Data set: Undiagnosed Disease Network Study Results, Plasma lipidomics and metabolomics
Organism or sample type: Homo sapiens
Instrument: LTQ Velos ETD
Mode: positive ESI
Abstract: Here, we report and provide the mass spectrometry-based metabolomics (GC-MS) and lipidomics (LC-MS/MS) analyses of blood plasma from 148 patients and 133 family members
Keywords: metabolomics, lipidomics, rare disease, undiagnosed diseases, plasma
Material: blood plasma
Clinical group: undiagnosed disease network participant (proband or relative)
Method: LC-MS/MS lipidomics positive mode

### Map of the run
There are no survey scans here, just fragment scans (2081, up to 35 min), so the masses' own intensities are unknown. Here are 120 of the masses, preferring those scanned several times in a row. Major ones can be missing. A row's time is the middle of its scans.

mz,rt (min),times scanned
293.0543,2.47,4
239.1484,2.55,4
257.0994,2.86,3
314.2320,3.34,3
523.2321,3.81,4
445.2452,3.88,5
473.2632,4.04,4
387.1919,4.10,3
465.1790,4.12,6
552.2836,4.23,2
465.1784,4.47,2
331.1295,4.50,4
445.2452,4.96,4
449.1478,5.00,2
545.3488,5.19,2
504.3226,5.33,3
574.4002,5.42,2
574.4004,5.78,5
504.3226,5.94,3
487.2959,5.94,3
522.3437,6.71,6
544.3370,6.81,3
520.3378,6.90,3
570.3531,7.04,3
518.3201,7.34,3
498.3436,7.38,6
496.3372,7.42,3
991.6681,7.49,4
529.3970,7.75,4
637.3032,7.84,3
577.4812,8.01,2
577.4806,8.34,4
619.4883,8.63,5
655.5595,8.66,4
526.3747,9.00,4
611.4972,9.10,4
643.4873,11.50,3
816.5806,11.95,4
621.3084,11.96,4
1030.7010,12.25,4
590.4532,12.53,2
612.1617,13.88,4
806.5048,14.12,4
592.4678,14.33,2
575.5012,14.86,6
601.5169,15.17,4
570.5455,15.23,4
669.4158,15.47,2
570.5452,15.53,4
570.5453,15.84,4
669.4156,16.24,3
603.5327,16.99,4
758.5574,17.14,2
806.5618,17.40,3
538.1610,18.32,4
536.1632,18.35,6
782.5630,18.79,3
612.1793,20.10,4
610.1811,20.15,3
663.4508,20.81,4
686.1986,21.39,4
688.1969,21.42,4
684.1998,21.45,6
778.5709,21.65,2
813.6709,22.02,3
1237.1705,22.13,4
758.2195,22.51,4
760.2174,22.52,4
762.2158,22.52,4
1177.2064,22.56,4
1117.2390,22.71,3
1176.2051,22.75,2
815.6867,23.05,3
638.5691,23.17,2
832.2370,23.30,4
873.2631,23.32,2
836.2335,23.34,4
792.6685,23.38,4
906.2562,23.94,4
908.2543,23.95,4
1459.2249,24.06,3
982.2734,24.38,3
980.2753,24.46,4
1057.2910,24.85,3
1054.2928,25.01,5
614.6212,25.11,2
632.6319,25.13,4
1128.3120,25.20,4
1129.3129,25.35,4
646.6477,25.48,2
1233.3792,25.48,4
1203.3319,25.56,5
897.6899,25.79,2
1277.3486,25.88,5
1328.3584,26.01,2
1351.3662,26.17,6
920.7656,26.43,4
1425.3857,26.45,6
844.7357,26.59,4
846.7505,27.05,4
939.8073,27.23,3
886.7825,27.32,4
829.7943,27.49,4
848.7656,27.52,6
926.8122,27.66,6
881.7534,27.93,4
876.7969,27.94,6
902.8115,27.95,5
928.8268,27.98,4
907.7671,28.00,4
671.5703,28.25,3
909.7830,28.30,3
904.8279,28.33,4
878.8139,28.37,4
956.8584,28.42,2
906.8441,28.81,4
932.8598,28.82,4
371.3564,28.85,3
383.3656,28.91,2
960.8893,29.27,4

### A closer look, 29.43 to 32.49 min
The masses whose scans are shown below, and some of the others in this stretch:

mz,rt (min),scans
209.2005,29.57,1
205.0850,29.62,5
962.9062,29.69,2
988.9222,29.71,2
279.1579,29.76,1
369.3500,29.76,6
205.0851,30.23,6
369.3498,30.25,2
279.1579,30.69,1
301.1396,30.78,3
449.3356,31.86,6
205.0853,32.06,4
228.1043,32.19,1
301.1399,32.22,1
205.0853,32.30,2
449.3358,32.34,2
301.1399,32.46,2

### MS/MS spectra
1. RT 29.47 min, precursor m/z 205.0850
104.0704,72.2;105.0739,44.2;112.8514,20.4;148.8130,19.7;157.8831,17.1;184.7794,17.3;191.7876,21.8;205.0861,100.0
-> Best ion formula, uncertain: C12H13O3+. This scan alone may not settle the call.

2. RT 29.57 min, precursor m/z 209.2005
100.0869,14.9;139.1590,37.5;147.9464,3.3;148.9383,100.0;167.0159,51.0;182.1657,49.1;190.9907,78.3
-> The ion is C13H25N2+. This scan alone may not settle the call. Some main peaks are unassigned, so the spectrum may be mixed.

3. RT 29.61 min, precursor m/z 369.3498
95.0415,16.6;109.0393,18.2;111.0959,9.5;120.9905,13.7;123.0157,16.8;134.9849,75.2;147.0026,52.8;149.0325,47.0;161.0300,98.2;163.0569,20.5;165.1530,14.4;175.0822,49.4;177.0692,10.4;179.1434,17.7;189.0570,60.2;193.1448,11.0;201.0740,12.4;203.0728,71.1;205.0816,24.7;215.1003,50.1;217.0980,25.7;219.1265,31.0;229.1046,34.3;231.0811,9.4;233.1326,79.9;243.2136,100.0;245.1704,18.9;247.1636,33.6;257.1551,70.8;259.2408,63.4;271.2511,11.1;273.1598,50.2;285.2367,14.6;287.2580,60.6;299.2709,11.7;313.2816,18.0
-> The ion is C27H45+. This scan alone may not settle the call. Some main peaks are unassigned, so the spectrum may be mixed.

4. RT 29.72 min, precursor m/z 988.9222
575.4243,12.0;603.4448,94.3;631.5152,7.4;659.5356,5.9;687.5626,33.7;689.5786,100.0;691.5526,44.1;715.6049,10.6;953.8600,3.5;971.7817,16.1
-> The ion is C63H122NO6+. This scan alone may not settle the call. Some main peaks are unassigned, so the spectrum may be mixed.

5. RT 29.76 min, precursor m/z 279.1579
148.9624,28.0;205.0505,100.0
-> Best ion formula, uncertain: C16H23O4+. Some main peaks are unassigned, so the spectrum may be mixed.

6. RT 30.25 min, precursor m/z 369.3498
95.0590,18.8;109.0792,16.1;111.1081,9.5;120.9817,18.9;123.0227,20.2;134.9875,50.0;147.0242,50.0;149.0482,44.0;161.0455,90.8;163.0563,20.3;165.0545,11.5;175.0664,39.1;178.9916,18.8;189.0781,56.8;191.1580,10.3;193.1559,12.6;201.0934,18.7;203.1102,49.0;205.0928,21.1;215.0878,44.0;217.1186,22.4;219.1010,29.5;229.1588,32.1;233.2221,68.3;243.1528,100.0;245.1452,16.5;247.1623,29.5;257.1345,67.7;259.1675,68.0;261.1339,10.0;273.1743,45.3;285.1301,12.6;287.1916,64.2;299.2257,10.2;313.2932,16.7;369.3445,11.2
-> The ion is C27H45+. This scan alone may not settle the call. Some main peaks are unassigned, so the spectrum may be mixed.

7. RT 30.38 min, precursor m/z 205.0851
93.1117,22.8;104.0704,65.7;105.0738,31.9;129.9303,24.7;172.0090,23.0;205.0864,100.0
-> Best ion formula, uncertain: C12H13O3+. This scan alone may not settle the call.

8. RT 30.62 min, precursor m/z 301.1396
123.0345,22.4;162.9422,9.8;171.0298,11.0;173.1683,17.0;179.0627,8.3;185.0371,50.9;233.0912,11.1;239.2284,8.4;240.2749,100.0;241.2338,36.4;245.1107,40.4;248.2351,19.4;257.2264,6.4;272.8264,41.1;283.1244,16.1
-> Best ion formula, uncertain: C16H22NaO4+. This scan alone may not settle the call.

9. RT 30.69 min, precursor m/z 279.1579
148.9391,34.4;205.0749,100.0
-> The ion is C16H23O4+. This scan alone may not settle the call. Some main peaks are unassigned, so the spectrum may be mixed.

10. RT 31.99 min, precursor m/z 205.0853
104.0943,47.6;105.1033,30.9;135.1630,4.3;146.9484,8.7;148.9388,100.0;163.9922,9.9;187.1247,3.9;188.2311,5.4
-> The ion is C12H13O3+. This scan alone may not settle the call. Some main peaks are unassigned, so the spectrum may be mixed.

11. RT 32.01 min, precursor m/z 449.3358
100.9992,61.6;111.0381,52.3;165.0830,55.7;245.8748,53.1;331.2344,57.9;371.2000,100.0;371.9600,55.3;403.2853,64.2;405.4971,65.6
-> Best ion formula, uncertain: C26H45N2O4+. This scan alone may not settle the call.

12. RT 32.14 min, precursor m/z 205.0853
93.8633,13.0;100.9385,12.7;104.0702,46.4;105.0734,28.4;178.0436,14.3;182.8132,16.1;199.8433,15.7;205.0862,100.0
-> Best ion formula, uncertain: C12H13O3+. This scan alone may not settle the call.

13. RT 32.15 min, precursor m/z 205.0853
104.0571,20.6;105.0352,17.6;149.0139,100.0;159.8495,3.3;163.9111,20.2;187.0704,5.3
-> Best ion formula, uncertain: C12H13O3+. This scan alone may not settle the call. Some main peaks are unassigned, so the spectrum may be mixed.

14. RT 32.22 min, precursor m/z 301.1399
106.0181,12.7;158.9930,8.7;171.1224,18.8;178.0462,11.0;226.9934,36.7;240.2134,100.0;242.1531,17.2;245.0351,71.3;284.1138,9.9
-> Best ion formula, uncertain: C16H22NaO4+. This scan alone may not settle the call.

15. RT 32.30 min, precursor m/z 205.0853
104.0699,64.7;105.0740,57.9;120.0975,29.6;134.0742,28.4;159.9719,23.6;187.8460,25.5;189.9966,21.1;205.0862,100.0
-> The ion is C12H13O3+. This scan alone may not settle the call.

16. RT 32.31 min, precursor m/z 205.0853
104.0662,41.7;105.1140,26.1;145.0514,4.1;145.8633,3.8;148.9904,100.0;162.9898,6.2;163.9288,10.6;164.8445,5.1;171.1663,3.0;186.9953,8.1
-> The ion is C12H13O3+. This scan alone may not settle the call. Some main peaks are unassigned, so the spectrum may be mixed.

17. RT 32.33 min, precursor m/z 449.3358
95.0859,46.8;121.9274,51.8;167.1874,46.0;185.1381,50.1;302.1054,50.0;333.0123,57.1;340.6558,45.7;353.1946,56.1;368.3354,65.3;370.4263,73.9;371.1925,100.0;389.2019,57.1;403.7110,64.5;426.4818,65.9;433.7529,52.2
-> Best ion formula, uncertain: C26H45N2O4+. This scan alone may not settle the call.

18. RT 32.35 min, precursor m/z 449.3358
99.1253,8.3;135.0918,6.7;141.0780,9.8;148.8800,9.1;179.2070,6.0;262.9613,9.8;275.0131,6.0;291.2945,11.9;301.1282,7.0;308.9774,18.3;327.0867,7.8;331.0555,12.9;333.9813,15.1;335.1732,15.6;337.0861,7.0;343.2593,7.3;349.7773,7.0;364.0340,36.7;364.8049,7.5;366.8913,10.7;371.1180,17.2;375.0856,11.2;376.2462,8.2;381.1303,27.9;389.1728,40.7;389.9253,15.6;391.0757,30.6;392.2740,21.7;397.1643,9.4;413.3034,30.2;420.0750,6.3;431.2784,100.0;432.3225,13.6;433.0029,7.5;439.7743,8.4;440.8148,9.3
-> Best ion formula, uncertain: C26H45N2O4+. This scan alone may not settle the call. Some main peaks are unassigned, so the spectrum may be mixed.

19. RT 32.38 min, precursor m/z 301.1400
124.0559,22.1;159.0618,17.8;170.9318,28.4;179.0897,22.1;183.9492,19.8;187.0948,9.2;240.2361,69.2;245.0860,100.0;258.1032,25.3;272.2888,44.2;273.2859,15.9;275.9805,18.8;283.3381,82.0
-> Best ion formula, uncertain: C16H22NaO4+. This scan alone may not settle the call.

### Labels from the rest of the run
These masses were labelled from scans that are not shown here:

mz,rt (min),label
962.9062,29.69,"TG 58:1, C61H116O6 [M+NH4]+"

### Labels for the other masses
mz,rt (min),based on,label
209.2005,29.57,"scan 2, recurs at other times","probably C13H25N2+ (the spectrum may be mixed) (perhaps background, or a peak's tail)"
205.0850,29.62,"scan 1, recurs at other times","tentatively C12H13O3+ (perhaps background, or a peak's tail)"
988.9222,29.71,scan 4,probably C63H122NO6+ (the spectrum may be mixed)
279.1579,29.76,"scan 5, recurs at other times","tentatively C16H23O4+ (the spectrum may be mixed) (perhaps background, or a peak's tail)"
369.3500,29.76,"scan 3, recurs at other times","probably C27H45+ (the spectrum may be mixed) (perhaps background, or a peak's tail)"
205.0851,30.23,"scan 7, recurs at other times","tentatively C12H13O3+ (perhaps background, or a peak's tail)"
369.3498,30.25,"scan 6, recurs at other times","probably C27H45+ (the spectrum may be mixed) (perhaps background, or a peak's tail)"
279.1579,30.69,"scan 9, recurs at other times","probably C16H23O4+ (the spectrum may be mixed) (perhaps background, or a peak's tail)"
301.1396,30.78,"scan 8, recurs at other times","tentatively C16H22NaO4+ (perhaps background, or a peak's tail)"
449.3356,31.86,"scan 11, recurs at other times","tentatively C26H45N2O4+ (perhaps background, or a peak's tail)"
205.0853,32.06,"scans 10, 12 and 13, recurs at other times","probably C12H13O3+ (the spectrum may be mixed) (perhaps background, or a peak's tail)"
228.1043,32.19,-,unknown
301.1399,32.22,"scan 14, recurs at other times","tentatively C16H22NaO4+ (perhaps background, or a peak's tail)"
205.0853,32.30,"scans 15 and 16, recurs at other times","probably C12H13O3+ (perhaps background, or a peak's tail)"
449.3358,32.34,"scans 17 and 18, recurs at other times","tentatively C26H45N2O4+ (perhaps background, or a peak's tail)"
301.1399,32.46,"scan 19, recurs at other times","tentatively C16H22NaO4+ (perhaps background, or a peak's tail)"